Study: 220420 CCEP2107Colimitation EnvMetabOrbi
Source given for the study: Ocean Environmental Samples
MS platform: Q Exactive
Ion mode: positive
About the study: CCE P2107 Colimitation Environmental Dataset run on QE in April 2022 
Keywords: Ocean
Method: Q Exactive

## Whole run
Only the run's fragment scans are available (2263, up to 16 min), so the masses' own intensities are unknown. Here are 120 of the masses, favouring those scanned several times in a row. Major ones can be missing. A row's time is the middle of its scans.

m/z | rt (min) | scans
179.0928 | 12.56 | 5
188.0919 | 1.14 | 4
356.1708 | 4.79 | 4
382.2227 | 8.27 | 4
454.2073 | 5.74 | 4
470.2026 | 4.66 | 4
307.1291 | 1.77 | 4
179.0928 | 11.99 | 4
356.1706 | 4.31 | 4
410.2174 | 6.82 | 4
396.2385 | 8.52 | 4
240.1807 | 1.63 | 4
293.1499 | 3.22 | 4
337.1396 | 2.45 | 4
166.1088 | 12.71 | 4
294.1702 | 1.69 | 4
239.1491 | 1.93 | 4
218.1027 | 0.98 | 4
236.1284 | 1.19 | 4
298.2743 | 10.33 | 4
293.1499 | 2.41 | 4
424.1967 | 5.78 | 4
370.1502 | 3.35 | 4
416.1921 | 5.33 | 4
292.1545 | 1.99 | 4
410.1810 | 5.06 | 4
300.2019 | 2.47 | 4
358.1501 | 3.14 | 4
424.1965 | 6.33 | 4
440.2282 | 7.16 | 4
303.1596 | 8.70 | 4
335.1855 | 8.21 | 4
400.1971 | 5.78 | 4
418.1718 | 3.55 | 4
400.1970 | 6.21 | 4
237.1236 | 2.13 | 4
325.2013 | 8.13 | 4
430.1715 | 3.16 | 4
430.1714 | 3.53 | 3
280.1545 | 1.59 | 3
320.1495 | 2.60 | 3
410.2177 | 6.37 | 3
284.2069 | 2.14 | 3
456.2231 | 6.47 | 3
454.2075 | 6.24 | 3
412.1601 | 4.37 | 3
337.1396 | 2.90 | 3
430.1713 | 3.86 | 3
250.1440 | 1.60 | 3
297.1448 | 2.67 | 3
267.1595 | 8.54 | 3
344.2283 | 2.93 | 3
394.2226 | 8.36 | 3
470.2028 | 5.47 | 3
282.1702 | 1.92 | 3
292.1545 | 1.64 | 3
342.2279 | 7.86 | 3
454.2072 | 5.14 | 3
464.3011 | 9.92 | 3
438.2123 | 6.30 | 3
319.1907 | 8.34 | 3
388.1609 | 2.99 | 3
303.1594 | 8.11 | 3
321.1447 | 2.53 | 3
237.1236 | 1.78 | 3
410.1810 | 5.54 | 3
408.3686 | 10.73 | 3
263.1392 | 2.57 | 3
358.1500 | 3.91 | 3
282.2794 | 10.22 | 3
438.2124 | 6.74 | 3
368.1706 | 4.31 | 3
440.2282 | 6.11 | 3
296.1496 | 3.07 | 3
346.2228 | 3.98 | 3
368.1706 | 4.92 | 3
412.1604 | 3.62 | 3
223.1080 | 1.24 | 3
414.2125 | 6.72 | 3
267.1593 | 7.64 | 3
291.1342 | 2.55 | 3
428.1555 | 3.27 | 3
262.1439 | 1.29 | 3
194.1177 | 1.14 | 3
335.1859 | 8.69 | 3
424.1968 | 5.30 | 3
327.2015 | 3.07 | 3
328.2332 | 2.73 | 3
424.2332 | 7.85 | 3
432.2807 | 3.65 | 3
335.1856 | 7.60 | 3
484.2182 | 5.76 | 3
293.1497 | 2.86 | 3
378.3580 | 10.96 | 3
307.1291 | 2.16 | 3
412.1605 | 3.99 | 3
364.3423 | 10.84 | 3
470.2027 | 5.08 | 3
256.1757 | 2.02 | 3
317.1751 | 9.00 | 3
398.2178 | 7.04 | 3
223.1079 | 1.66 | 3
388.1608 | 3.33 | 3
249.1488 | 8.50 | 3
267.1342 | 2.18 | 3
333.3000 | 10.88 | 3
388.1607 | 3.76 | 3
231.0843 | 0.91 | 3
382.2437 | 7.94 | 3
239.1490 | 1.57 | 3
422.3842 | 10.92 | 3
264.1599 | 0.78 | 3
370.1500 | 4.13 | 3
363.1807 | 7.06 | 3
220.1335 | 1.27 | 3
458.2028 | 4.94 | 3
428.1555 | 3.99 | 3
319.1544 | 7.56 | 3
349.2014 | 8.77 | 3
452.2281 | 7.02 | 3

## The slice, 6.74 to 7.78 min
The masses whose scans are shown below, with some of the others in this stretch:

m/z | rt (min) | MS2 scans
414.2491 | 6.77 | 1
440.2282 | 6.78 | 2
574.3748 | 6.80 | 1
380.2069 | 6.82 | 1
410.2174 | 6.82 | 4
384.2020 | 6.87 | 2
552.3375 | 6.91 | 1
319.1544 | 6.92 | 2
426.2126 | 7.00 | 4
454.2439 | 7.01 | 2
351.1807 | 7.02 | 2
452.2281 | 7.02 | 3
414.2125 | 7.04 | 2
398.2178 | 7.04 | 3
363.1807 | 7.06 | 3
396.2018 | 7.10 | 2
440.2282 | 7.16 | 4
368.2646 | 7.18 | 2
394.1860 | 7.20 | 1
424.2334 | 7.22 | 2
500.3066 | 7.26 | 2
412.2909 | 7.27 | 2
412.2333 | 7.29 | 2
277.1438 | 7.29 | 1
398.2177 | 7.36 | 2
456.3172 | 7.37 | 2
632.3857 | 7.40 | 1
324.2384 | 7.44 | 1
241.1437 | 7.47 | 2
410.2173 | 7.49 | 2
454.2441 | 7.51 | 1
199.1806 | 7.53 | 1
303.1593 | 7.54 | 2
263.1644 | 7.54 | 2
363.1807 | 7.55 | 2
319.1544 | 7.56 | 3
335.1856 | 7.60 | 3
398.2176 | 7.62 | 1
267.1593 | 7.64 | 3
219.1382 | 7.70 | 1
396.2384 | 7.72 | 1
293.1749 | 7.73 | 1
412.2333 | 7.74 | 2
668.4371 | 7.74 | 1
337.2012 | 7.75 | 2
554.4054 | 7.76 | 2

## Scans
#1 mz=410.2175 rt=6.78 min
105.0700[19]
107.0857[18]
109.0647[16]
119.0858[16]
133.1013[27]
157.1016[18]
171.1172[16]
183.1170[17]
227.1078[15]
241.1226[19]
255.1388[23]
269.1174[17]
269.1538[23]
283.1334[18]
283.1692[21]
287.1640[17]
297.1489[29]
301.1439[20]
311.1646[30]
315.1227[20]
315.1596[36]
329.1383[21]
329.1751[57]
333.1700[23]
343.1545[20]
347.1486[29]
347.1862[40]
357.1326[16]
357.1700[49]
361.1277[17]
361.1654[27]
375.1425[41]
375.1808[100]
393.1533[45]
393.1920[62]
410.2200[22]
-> Likely formula C21H28O7 ([M+NH4]+, ion C21H32NO7+).
Fragment ions:
105.0700: C8H9+
107.0857: C8H11+
109.0647: C7H9O+
119.0858: C9H11+
133.1013: C10H13+
157.1016: C12H13+
171.1172: C13H15+
183.1170: C14H15+
269.1538: C18H21O2+
283.1334: C18H19O3+
283.1692: C19H23O2+
287.1640: C18H23O3+
297.1489: C19H21O3+
301.1439: C18H21O4+
311.1646: C20H23O3+
315.1227: C18H19O5+
315.1596: C19H23O4+
329.1383: C19H21O5+
329.1751: C20H25O4+
333.1700: C19H25O5+ (loss of C2H7NO2)
343.1545: C20H23O5+
347.1486: C19H23O6+
347.1862: C20H27O5+ (loss of CH5NO2)
357.1700: C21H25O5+ (loss of 2 H2O + NH3)
361.1654: C20H25O6+
375.1808: C21H27O6+ (loss of H2O + NH3)
393.1920: C21H29O7+ (loss of NH3)
410.2200: C21H32NO7+ precursor

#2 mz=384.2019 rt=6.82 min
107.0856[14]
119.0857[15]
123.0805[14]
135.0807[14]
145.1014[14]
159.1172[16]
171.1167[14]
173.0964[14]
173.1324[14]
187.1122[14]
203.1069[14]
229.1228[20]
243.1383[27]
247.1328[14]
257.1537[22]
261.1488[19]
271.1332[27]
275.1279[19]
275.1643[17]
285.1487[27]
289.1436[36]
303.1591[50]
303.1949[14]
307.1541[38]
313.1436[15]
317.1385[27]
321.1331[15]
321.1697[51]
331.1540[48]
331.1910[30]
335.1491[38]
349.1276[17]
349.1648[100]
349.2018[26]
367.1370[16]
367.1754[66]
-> Likely formula C19H26O7 ([M+NH4]+, ion C19H30NO7+).
Fragment ions:
107.0856: C8H11+
119.0857: C9H11+
123.0805: C8H11O+
135.0807: C9H11O+
145.1014: C11H13+
159.1172: C12H15+
171.1167: C13H15+
173.0964: C12H13O+
173.1324: C13H17+
187.1122: C13H15O+
203.1069: C13H15O2+
243.1383: C16H19O2+
247.1328: C15H19O3+
257.1537: C17H21O2+
261.1488: C16H21O3+
271.1332: C17H19O3+
275.1279: C16H19O4+
275.1643: C17H23O3+
285.1487: C18H21O3+
289.1436: C17H21O4+
303.1591: C18H23O4+
307.1541: C17H23O5+ (loss of C2H7NO2)
313.1436: C19H21O4+
317.1385: C18H21O5+
321.1331: C17H21O6+
321.1697: C18H25O5+ (loss of CH5NO2)
331.1540: C19H23O5+ (loss of 2 H2O + NH3)
335.1491: C18H23O6+
349.1648: C19H25O6+ (loss of H2O + NH3)
367.1754: C19H27O7+ (loss of NH3)

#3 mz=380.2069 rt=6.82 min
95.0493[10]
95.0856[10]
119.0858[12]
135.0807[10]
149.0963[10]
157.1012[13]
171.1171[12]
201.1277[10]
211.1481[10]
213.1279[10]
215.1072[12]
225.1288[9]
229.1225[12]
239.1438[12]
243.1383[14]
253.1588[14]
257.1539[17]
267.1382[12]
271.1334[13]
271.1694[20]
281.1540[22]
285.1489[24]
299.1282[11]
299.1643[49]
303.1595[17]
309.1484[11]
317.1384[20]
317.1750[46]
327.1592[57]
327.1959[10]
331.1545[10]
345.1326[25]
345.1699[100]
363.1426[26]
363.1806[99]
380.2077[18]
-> Likely formula C20H26O6 ([M+NH4]+, ion C20H30NO6+).
Fragment ions:
95.0493: C6H7O+
95.0856: C7H11+
119.0858: C9H11+
135.0807: C9H11O+
149.0963: C10H13O+
157.1012: C12H13+
171.1171: C13H15+
201.1277: C14H17O+
211.1481: C16H19+
213.1279: C15H17O+
215.1072: C14H15O2+
229.1225: C15H17O2+
239.1438: C17H19O+
243.1383: C16H19O2+
253.1588: C18H21O+
257.1539: C17H21O2+
267.1382: C18H19O2+
271.1334: C17H19O3+
271.1694: C18H23O2+
281.1540: C19H21O2+
285.1489: C18H21O3+
299.1282: C18H19O4+
299.1643: C19H23O3+
303.1595: C18H23O4+ (loss of C2H7NO2)
309.1484: C20H21O3+
317.1384: C18H21O5+
317.1750: C19H25O4+ (loss of CH5NO2)
327.1592: C20H23O4+ (loss of 2 H2O + NH3)
331.1545: C19H23O5+
345.1699: C20H25O5+ (loss of H2O + NH3)
363.1806: C20H27O6+ (loss of NH3)
380.2077: C20H30NO6+ precursor

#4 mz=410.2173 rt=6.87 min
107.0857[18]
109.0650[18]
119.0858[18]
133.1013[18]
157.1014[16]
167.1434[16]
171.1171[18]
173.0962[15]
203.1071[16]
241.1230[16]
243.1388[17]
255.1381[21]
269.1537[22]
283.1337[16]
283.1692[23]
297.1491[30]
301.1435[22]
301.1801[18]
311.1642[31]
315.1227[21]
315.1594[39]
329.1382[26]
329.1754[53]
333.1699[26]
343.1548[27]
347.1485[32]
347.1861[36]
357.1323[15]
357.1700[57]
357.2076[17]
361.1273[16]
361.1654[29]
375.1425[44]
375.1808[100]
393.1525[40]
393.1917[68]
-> Likely formula C21H28O7 ([M+NH4]+, ion C21H32NO7+).
Fragment ions:
107.0857: C8H11+
109.0650: C7H9O+
119.0858: C9H11+
133.1013: C10H13+
157.1014: C12H13+
167.1434: C11H19O+
171.1171: C13H15+
173.0962: C12H13O+
203.1071: C13H15O2+
243.1388: C16H19O2+
269.1537: C18H21O2+
283.1337: C18H19O3+
283.1692: C19H23O2+
297.1491: C19H21O3+
301.1435: C18H21O4+
301.1801: C19H25O3+
311.1642: C20H23O3+
315.1227: C18H19O5+
315.1594: C19H23O4+
329.1382: C19H21O5+
329.1754: C20H25O4+
333.1699: C19H25O5+ (loss of C2H7NO2)
343.1548: C20H23O5+
347.1485: C19H23O6+
347.1861: C20H27O5+ (loss of CH5NO2)
357.1700: C21H25O5+ (loss of 2 H2O + NH3)
361.1654: C20H25O6+
375.1808: C21H27O6+ (loss of H2O + NH3)
393.1917: C21H29O7+ (loss of NH3)

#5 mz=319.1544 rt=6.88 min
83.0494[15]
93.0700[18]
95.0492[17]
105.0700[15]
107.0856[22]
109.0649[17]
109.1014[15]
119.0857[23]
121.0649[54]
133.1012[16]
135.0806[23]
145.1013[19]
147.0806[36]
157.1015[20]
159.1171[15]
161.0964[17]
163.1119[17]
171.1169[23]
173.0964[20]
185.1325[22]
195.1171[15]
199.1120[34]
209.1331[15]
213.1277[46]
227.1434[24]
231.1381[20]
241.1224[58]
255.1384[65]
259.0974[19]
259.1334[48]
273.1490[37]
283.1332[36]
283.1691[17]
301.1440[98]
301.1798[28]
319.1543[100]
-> Ion formula C18H23O5+; adduct and structure open. May be an in-source fragment.
Fragment ions:
83.0494: C5H7O+
93.0700: C7H9+
95.0492: C6H7O+
105.0700: C8H9+
107.0856: C8H11+
109.0649: C7H9O+
109.1014: C8H13+
119.0857: C9H11+
121.0649: C8H9O+
133.1012: C10H13+
135.0806: C9H11O+
145.1013: C11H13+
147.0806: C10H11O+
157.1015: C12H13+
159.1171: C12H15+
161.0964: C11H13O+
163.1119: C11H15O+
171.1169: C13H15+
173.0964: C12H13O+
185.1325: C14H17+
195.1171: C15H15+
199.1120: C14H15O+
209.1331: C16H17+
213.1277: C15H17O+
227.1434: C16H19O+ (loss of C2H4O4)
231.1381: C15H19O2+ (loss of C3H4O3)
241.1224: C16H17O2+ (loss of C2H6O3)
255.1384: C17H19O2+ (loss of CH2O2 + H2O)
259.0974: C15H15O4+ (loss of C3H8O)
259.1334: C16H19O3+ (loss of C2H4O2)
273.1490: C17H21O3+ (loss of CH2O2)
283.1332: C18H19O3+ (loss of 2 H2O)
301.1440: C18H21O4+ (loss of H2O)
319.1543: C18H23O5+ precursor

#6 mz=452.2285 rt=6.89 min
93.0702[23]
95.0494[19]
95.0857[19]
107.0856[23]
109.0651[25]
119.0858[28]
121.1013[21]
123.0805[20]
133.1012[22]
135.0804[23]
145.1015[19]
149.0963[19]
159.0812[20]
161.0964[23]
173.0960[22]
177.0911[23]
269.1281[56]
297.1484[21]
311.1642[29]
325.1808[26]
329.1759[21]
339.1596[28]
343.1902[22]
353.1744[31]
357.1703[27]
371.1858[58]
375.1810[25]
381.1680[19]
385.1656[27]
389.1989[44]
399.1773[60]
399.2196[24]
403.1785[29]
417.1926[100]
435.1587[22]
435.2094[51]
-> Likely formula C23H30O8 ([M+NH4]+, ion C23H34NO8+).
Fragment ions:
93.0702: C7H9+
95.0494: C6H7O+
95.0857: C7H11+
107.0856: C8H11+
109.0651: C7H9O+
119.0858: C9H11+
121.1013: C9H13+
123.0805: C8H11O+
133.1012: C10H13+
135.0804: C9H11O+
145.1015: C11H13+
149.0963: C10H13O+
159.0812: C11H11O+
161.0964: C11H13O+
173.0960: C12H13O+
177.0911: C11H13O2+
311.1642: C20H23O3+
325.1808: C21H25O3+
329.1759: C20H25O4+
339.1596: C21H23O4+
343.1902: C21H27O4+
353.1744: C22H25O4+
357.1703: C21H25O5+
371.1858: C22H27O5+
375.1810: C21H27O6+ (loss of C2H7NO2)
385.1656: C22H25O6+
417.1926: C23H29O7+ (loss of H2O + NH3)

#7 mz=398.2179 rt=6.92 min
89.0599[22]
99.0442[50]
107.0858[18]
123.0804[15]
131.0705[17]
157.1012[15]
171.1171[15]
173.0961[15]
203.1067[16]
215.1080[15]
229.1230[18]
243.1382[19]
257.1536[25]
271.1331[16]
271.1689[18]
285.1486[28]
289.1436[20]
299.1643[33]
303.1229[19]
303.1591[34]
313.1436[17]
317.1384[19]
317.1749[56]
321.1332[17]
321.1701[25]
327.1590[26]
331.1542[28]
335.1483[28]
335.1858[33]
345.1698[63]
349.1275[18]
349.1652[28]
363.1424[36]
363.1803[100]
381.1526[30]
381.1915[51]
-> Likely formula C20H28O7 ([M+NH4]+, ion C20H32NO7+).
Fragment ions:
89.0599: C4H9O2+
99.0442: C5H7O2+
107.0858: C8H11+
123.0804: C8H11O+
131.0705: C6H11O3+
157.1012: C12H13+
171.1171: C13H15+
173.0961: C12H13O+
203.1067: C13H15O2+
257.1536: C17H21O2+
271.1331: C17H19O3+
271.1689: C18H23O2+
285.1486: C18H21O3+
289.1436: C17H21O4+
299.1643: C19H23O3+
303.1229: C17H19O5+
303.1591: C18H23O4+
313.1436: C19H21O4+
317.1384: C18H21O5+
317.1749: C19H25O4+
321.1332: C17H21O6+
321.1701: C18H25O5+ (loss of C2H7NO2)
327.1590: C20H23O4+
331.1542: C19H23O5+
335.1483: C18H23O6+
335.1858: C19H27O5+ (loss of CH5NO2)
345.1698: C20H25O5+ (loss of 2 H2O + NH3)
349.1652: C19H25O6+
363.1803: C20H27O6+ (loss of H2O + NH3)
381.1915: C20H29O7+ (loss of NH3)

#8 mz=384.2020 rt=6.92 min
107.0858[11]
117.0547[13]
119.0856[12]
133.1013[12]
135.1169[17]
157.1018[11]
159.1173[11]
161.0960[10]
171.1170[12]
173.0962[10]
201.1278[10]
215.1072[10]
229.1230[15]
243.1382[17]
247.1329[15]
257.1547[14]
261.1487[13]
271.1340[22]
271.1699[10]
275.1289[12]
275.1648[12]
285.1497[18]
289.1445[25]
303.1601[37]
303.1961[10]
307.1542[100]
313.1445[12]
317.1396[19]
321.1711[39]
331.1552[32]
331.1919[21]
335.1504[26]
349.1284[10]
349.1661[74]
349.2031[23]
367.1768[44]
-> Likely formula C19H26O7 ([M+NH4]+, ion C19H30NO7+).
Fragment ions:
107.0858: C8H11+
117.0547: C5H9O3+
119.0856: C9H11+
133.1013: C10H13+
135.1169: C10H15+
157.1018: C12H13+
159.1173: C12H15+
161.0960: C11H13O+
171.1170: C13H15+
173.0962: C12H13O+
201.1278: C14H17O+
243.1382: C16H19O2+
247.1329: C15H19O3+
257.1547: C17H21O2+
261.1487: C16H21O3+
271.1340: C17H19O3+
271.1699: C18H23O2+
275.1289: C16H19O4+
275.1648: C17H23O3+
285.1497: C18H21O3+
289.1445: C17H21O4+
303.1601: C18H23O4+
307.1542: C17H23O5+ (loss of C2H7NO2)
313.1445: C19H21O4+
317.1396: C18H21O5+
321.1711: C18H25O5+ (loss of CH5NO2)
331.1552: C19H23O5+ (loss of 2 H2O + NH3)
335.1504: C18H23O6+
349.1661: C19H25O6+ (loss of H2O + NH3)
367.1768: C19H27O7+ (loss of NH3)

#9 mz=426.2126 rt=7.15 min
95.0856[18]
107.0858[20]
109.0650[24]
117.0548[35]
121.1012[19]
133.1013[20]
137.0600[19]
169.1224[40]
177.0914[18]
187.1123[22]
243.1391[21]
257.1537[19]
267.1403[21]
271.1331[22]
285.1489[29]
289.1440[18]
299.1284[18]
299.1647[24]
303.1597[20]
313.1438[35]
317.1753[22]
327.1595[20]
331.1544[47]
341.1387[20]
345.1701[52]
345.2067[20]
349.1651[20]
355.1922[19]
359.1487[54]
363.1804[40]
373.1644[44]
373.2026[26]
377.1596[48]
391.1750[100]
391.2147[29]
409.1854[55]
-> Likely formula C21H28O8 ([M+NH4]+, ion C21H32NO8+).
Fragment ions:
95.0856: C7H11+
107.0858: C8H11+
109.0650: C7H9O+
117.0548: C5H9O3+
121.1012: C9H13+
133.1013: C10H13+
137.0600: C8H9O2+
169.1224: C10H17O2+
177.0914: C11H13O2+
187.1123: C13H15O+
243.1391: C16H19O2+
257.1537: C17H21O2+
285.1489: C18H21O3+
289.1440: C17H21O4+
299.1284: C18H19O4+
299.1647: C19H23O3+
303.1597: C18H23O4+
313.1438: C19H21O4+
317.1753: C19H25O4+
327.1595: C20H23O4+
331.1544: C19H23O5+
341.1387: C20H21O5+
345.1701: C20H25O5+
349.1651: C19H25O6+ (loss of C2H7NO2)
359.1487: C20H23O6+
363.1804: C20H27O6+ (loss of CH5NO2)
373.1644: C21H25O6+ (loss of 2 H2O + NH3)
377.1596: C20H25O7+
391.1750: C21H27O7+ (loss of H2O + NH3)
409.1854: C21H29O8+ (loss of NH3)

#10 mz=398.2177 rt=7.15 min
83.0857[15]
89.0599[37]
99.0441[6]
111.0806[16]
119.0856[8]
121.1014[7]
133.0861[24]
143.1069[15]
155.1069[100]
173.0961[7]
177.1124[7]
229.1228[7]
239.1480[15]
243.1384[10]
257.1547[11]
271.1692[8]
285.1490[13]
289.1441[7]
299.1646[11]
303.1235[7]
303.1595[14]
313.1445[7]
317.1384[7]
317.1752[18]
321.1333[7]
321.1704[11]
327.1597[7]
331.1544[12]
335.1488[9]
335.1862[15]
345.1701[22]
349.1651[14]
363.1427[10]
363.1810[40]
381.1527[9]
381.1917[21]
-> Likely formula C20H28O7 ([M+NH4]+, ion C20H32NO7+).
Fragment ions:
83.0857: C6H11+
89.0599: C4H9O2+
99.0441: C5H7O2+
111.0806: C7H11O+
119.0856: C9H11+
121.1014: C9H13+
133.0861: C6H13O3+
143.1069: C8H15O2+
155.1069: C9H15O2+
173.0961: C12H13O+
177.1124: C8H17O4+
257.1547: C17H21O2+
271.1692: C18H23O2+
285.1490: C18H21O3+
289.1441: C17H21O4+
299.1646: C19H23O3+
303.1235: C17H19O5+
303.1595: C18H23O4+
313.1445: C19H21O4+
317.1384: C18H21O5+
317.1752: C19H25O4+
321.1333: C17H21O6+
321.1704: C18H25O5+ (loss of C2H7NO2)
327.1597: C20H23O4+
331.1544: C19H23O5+
335.1488: C18H23O6+
335.1862: C19H27O5+ (loss of CH5NO2)
345.1701: C20H25O5+ (loss of 2 H2O + NH3)
349.1651: C19H25O6+
363.1810: C20H27O6+ (loss of H2O + NH3)
381.1917: C20H29O7+ (loss of NH3)

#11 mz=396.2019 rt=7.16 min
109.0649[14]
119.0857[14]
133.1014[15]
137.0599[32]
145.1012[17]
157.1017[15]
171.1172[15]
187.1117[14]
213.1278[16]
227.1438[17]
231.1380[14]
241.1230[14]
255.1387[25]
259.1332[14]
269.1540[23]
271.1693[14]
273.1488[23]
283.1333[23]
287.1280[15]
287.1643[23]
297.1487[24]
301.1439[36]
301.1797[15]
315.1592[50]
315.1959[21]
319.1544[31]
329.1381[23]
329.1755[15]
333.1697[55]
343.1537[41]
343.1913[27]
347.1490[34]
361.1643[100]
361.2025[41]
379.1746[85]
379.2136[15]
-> Likely formula C20H26O7 ([M+NH4]+, ion C20H30NO7+).
Fragment ions:
109.0649: C7H9O+
119.0857: C9H11+
133.1014: C10H13+
137.0599: C8H9O2+
145.1012: C11H13+
157.1017: C12H13+
171.1172: C13H15+
187.1117: C13H15O+
213.1278: C15H17O+
227.1438: C16H19O+
231.1380: C15H19O2+
255.1387: C17H19O2+
259.1332: C16H19O3+
269.1540: C18H21O2+
271.1693: C18H23O2+
273.1488: C17H21O3+
283.1333: C18H19O3+
287.1280: C17H19O4+
287.1643: C18H23O3+
297.1487: C19H21O3+
301.1439: C18H21O4+
301.1797: C19H25O3+ (loss of CH5NO4)
315.1592: C19H23O4+
319.1544: C18H23O5+ (loss of C2H7NO2)
329.1381: C19H21O5+
333.1697: C19H25O5+ (loss of CH5NO2)
343.1537: C20H23O5+ (loss of 2 H2O + NH3)
347.1490: C19H23O6+
361.1643: C20H25O6+ (loss of H2O + NH3)
379.1746: C20H27O7+ (loss of NH3)

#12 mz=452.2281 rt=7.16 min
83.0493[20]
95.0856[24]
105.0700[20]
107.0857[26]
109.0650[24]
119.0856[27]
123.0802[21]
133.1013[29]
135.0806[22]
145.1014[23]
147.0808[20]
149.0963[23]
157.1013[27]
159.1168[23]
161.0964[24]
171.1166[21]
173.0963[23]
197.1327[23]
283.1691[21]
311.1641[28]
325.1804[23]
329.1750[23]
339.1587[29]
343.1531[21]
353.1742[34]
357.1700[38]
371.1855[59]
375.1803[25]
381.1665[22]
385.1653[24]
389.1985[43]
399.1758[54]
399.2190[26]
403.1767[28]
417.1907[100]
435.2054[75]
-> Likely formula C23H30O8 ([M+NH4]+, ion C23H34NO8+).
Fragment ions:
83.0493: C5H7O+
95.0856: C7H11+
105.0700: C8H9+
107.0857: C8H11+
109.0650: C7H9O+
119.0856: C9H11+
123.0802: C8H11O+
133.1013: C10H13+
135.0806: C9H11O+
145.1014: C11H13+
147.0808: C10H11O+
149.0963: C10H13O+
157.1013: C12H13+
159.1168: C12H15+
161.0964: C11H13O+
171.1166: C13H15+
173.0963: C12H13O+
197.1327: C15H17+
283.1691: C19H23O2+
311.1641: C20H23O3+
325.1804: C21H25O3+
329.1750: C20H25O4+
339.1587: C21H23O4+
353.1742: C22H25O4+
357.1700: C21H25O5+
371.1855: C22H27O5+
375.1803: C21H27O6+ (loss of C2H7NO2)
385.1653: C22H25O6+
403.1767: C22H27O7+
417.1907: C23H29O7+ (loss of H2O + NH3)

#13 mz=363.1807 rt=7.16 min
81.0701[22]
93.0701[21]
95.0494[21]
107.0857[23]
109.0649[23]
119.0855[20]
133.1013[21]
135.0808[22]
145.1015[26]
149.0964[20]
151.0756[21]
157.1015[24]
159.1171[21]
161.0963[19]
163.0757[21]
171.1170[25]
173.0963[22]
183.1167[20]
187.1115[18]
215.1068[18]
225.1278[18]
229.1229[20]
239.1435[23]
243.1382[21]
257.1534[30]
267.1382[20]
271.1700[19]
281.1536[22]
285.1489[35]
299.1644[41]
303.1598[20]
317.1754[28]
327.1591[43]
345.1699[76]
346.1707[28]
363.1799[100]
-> This mass peaks at the same time as that of scan 7, and together they fit one molecule, C20H28O7, as [M+NH4]+ there and [M+H-H2O]+ here. The ion is then C20H27O6+.
Fragment ions:
81.0701: C6H9+
93.0701: C7H9+
95.0494: C6H7O+
107.0857: C8H11+
109.0649: C7H9O+
119.0855: C9H11+
133.1013: C10H13+
135.0808: C9H11O+
145.1015: C11H13+
149.0964: C10H13O+
151.0756: C9H11O2+
157.1015: C12H13+
159.1171: C12H15+
161.0963: C11H13O+
163.0757: C10H11O2+
171.1170: C13H15+
173.0963: C12H13O+
183.1167: C14H15+
187.1115: C13H15O+
215.1068: C14H15O2+
225.1278: C16H17O+
229.1229: C15H17O2+
239.1435: C17H19O+
243.1382: C16H19O2+
257.1534: C17H21O2+
267.1382: C18H19O2+
271.1700: C18H23O2+ (loss of C2H4O4)
281.1536: C19H21O2+
285.1489: C18H21O3+ (loss of C2H6O3)
299.1644: C19H23O3+ (loss of CH2O2 + H2O)
303.1598: C18H23O4+ (loss of C2H4O2)
317.1754: C19H25O4+ (loss of CH2O2)
327.1591: C20H23O4+ (loss of 2 H2O)
345.1699: C20H25O5+ (loss of H2O)
363.1799: C20H27O6+ precursor

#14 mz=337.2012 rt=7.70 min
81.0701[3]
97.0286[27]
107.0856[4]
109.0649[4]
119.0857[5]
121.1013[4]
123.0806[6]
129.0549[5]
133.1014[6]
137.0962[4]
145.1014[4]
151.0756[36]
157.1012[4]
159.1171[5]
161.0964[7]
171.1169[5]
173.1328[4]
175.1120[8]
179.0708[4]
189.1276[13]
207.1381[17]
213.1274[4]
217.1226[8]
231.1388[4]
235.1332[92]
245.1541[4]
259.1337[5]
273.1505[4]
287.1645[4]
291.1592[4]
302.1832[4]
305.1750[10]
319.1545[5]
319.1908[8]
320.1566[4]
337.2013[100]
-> Ion formula C19H29O5+; adduct and structure open.
Fragment ions:
97.0286: C5H5O2+
107.0856: C8H11+
109.0649: C7H9O+
119.0857: C9H11+
123.0806: C8H11O+
129.0549: C6H9O3+
133.1014: C10H13+
137.0962: C9H13O+
151.0756: C9H11O2+
157.1012: C12H13+
159.1171: C12H15+
161.0964: C11H13O+
171.1169: C13H15+
173.1328: C13H17+
175.1120: C12H15O+
179.0708: C10H11O3+
189.1276: C13H17O+
207.1381: C13H19O2+
217.1226: C14H17O2+
231.1388: C15H19O2+
235.1332: C14H19O3+
259.1337: C16H19O3+
287.1645: C18H23O3+
305.1750: C18H25O4+ (loss of CH4O)
319.1908: C19H27O4+ (loss of H2O)
337.2013: C19H29O5+ precursor

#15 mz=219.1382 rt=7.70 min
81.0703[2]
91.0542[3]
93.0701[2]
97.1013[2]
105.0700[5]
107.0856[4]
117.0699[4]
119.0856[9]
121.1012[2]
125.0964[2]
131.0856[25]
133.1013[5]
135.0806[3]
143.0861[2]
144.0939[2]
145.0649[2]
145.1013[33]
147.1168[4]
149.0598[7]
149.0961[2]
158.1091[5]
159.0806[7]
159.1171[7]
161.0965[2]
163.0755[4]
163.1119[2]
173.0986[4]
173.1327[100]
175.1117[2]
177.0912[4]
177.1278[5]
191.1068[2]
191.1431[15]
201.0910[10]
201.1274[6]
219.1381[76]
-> Ion formula C14H19O2+; adduct and structure open.
Fragment ions:
105.0700: C8H9+
119.0856: C9H11+
131.0856: C10H11+ (loss of C4H8O2)
133.1013: C10H13+ (loss of C4H6O2)
145.1013: C11H13+ (loss of C3H6O2)
147.1168: C11H15+ (loss of C3H4O2)
149.0598: C9H9O2+ (loss of C5H10)
159.0806: C11H11O+ (loss of C3H8O)
159.1171: C12H15+ (loss of C2H4O2)
173.1327: C13H17+ (loss of CH2O2)
177.0912: C11H13O2+ (loss of C3H6)
177.1278: C12H17O+ (loss of C2H2O)
191.1431: C13H19O+ (loss of CO)
201.1274: C14H17O+ (loss of H2O)
219.1381: C14H19O2+ precursor

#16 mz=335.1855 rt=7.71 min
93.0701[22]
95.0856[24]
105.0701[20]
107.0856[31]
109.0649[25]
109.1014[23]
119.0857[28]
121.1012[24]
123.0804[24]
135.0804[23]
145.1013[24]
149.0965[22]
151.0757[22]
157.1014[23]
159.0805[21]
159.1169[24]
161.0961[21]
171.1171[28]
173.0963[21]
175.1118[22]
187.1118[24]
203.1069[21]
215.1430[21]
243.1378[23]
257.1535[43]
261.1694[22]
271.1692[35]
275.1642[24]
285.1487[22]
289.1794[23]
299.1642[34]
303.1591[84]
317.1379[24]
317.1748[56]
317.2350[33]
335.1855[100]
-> Ion formula C19H27O5+; adduct and structure open.
Fragment ions:
93.0701: C7H9+
95.0856: C7H11+
105.0701: C8H9+
107.0856: C8H11+
109.0649: C7H9O+
109.1014: C8H13+
119.0857: C9H11+
121.1012: C9H13+
123.0804: C8H11O+
135.0804: C9H11O+
145.1013: C11H13+
149.0965: C10H13O+
151.0757: C9H11O2+
157.1014: C12H13+
159.0805: C11H11O+
159.1169: C12H15+
161.0961: C11H13O+
171.1171: C13H15+
173.0963: C12H13O+
175.1118: C12H15O+
187.1118: C13H15O+
203.1069: C13H15O2+
215.1430: C15H19O+
243.1378: C16H19O2+ (loss of C3H8O3)
257.1535: C17H21O2+ (loss of C2H6O3)
271.1692: C18H23O2+ (loss of CH2O2 + H2O)
275.1642: C17H23O3+ (loss of C2H4O2)
285.1487: C18H21O3+
289.1794: C18H25O3+ (loss of CH2O2)
299.1642: C19H23O3+ (loss of 2 H2O)
303.1591: C18H23O4+ (loss of CH4O)
317.1748: C19H25O4+ (loss of H2O)
335.1855: C19H27O5+ precursor

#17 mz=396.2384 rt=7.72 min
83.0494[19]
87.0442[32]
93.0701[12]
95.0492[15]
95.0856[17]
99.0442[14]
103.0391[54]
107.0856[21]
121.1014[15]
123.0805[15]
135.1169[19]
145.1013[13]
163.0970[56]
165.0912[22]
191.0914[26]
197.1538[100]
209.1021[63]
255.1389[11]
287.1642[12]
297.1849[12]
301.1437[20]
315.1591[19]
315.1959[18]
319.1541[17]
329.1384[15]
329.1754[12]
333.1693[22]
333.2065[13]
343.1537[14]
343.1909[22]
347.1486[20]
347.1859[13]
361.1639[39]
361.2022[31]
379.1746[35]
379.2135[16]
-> Likely formula C21H30O6 ([M+NH4]+, ion C21H34NO6+).
Fragment ions:
83.0494: C5H7O+
87.0442: C4H7O2+
93.0701: C7H9+
95.0492: C6H7O+
95.0856: C7H11+
99.0442: C5H7O2+
103.0391: C4H7O3+
107.0856: C8H11+
121.1014: C9H13+
123.0805: C8H11O+
135.1169: C10H15+
145.1013: C11H13+
163.0970: C7H15O4+
165.0912: C10H13O2+
191.0914: C8H15O5+
197.1538: C12H21O2+
209.1021: C8H17O6+
287.1642: C18H23O3+
297.1849: C20H25O2+
301.1437: C18H21O4+
315.1591: C19H23O4+
315.1959: C20H27O3+
319.1541: C18H23O5+
329.1754: C20H25O4+
333.1693: C19H25O5+
333.2065: C20H29O4+ (loss of CH5NO2)
343.1909: C21H27O4+ (loss of 2 H2O + NH3)
347.1859: C20H27O5+
361.2022: C21H29O5+ (loss of H2O + NH3)

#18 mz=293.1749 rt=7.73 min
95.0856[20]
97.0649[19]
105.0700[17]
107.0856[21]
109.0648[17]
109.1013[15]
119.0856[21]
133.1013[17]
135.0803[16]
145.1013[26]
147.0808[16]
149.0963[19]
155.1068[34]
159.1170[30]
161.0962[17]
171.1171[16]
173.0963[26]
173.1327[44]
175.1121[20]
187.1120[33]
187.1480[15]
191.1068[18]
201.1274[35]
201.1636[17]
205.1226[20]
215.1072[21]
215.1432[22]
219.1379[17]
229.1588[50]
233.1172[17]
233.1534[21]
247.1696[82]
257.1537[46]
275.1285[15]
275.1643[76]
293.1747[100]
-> Ion formula C17H25O4+; adduct and structure open.
Fragment ions:
95.0856: C7H11+
97.0649: C6H9O+
105.0700: C8H9+
107.0856: C8H11+
109.0648: C7H9O+
109.1013: C8H13+
119.0856: C9H11+
133.1013: C10H13+
135.0803: C9H11O+
145.1013: C11H13+
147.0808: C10H11O+
149.0963: C10H13O+
155.1068: C9H15O2+
159.1170: C12H15+
161.0962: C11H13O+
171.1171: C13H15+
173.0963: C12H13O+
173.1327: C13H17+
175.1121: C12H15O+
187.1120: C13H15O+
187.1480: C14H19+
191.1068: C12H15O2+
201.1274: C14H17O+ (loss of C3H8O3)
201.1636: C15H21+ (loss of C2H4O4)
205.1226: C13H17O2+ (loss of C4H8O2)
215.1072: C14H15O2+
215.1432: C15H19O+ (loss of C2H6O3)
219.1379: C14H19O2+ (loss of C3H6O2)
229.1588: C16H21O+ (loss of CH2O2 + H2O)
233.1172: C14H17O3+ (loss of C3H8O)
233.1534: C15H21O2+ (loss of C2H4O2)
247.1696: C16H23O2+ (loss of CH2O2)
257.1537: C17H21O2+ (loss of 2 H2O)
275.1643: C17H23O3+ (loss of H2O)
293.1747: C17H25O4+ precursor

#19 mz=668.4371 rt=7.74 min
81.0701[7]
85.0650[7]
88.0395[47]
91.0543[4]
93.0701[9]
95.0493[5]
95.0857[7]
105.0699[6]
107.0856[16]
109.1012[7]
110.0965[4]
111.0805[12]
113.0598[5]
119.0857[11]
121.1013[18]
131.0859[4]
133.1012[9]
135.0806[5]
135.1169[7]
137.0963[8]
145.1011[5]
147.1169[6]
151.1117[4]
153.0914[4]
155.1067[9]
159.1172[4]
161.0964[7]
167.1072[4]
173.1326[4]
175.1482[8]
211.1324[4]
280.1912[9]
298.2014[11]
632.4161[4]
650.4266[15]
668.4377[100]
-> Ion formula C36H62NO10+; adduct and structure open.
Fragment ions:
81.0701: C6H9+
85.0650: C5H9O+
88.0395: C3H6NO2+
91.0543: C7H7+
93.0701: C7H9+
95.0493: C6H7O+
95.0857: C7H11+
105.0699: C8H9+
107.0856: C8H11+
109.1012: C8H13+
110.0965: C7H12N+
111.0805: C7H11O+
113.0598: C6H9O2+
119.0857: C9H11+
121.1013: C9H13+
131.0859: C10H11+
133.1012: C10H13+
135.0806: C9H11O+
135.1169: C10H15+
137.0963: C9H13O+
145.1011: C11H13+
147.1169: C11H15+
151.1117: C10H15O+
153.0914: C9H13O2+
155.1067: C9H15O2+
159.1172: C12H15+
161.0964: C11H13O+
167.1072: C10H15O2+
173.1326: C13H17+
175.1482: C13H19+
211.1324: C12H19O3+
280.1912: C16H26NO3+
298.2014: C16H28NO4+
632.4161: C36H58NO8+ (loss of 2 H2O)
650.4266: C36H60NO9+ (loss of H2O)
668.4377: C36H62NO10+ precursor

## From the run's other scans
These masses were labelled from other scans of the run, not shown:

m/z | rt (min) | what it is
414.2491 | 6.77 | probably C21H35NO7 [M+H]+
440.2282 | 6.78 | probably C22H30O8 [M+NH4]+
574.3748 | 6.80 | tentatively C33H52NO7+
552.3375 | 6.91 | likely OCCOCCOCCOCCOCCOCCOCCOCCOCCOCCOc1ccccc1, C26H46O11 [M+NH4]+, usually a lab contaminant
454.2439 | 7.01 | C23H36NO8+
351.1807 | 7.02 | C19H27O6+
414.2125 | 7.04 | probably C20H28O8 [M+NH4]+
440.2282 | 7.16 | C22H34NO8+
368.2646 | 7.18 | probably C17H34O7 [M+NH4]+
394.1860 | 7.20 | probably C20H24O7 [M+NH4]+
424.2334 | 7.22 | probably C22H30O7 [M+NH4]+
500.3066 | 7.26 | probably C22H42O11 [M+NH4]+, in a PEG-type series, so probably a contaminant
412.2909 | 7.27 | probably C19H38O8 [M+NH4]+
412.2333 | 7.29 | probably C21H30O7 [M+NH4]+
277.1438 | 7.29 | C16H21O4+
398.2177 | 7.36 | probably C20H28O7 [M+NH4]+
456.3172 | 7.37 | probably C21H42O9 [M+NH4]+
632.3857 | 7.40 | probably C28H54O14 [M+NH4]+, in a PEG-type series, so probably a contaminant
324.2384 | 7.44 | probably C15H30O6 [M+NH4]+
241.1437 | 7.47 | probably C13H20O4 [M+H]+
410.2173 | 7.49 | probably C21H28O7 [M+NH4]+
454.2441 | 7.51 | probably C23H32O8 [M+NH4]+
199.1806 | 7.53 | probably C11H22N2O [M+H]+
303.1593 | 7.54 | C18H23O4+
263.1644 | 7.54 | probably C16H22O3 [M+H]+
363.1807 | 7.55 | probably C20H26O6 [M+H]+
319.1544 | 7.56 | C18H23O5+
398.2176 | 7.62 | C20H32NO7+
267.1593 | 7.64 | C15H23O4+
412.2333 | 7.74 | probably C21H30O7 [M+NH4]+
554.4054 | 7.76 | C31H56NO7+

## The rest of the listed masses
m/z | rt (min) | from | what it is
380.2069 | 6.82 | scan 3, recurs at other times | probably C20H26O6 [M+NH4]+ (perhaps background, or a peak's tail)
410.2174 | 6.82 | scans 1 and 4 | probably C21H28O7 [M+NH4]+
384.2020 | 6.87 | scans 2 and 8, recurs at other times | probably C19H26O7 [M+NH4]+ (perhaps background, or a peak's tail)
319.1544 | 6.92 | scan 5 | C18H23O5+
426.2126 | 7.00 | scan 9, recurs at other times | probably C21H28O8 [M+NH4]+ (perhaps background, or a peak's tail)
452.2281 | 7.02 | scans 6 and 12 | probably C23H30O8 [M+NH4]+
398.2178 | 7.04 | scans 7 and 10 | probably C20H28O7 [M+NH4]+
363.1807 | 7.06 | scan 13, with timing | probably [M+H-H2O]+ of the molecule that gives 398.2178 (C20H28O7)
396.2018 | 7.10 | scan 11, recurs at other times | probably C20H26O7 [M+NH4]+ (perhaps background, or a peak's tail)
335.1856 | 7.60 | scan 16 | C19H27O5+
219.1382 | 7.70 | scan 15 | C14H19O2+
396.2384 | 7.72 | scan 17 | probably C21H30O6 [M+NH4]+
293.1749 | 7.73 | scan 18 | C17H25O4+
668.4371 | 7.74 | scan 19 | C36H62NO10+
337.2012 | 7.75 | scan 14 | C19H29O5+

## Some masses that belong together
- At 7.04 min, 2 masses probably come from one molecule, C20H28O7: 398.2178 [M+NH4]+ and 363.1807 [M+H-H2O]+.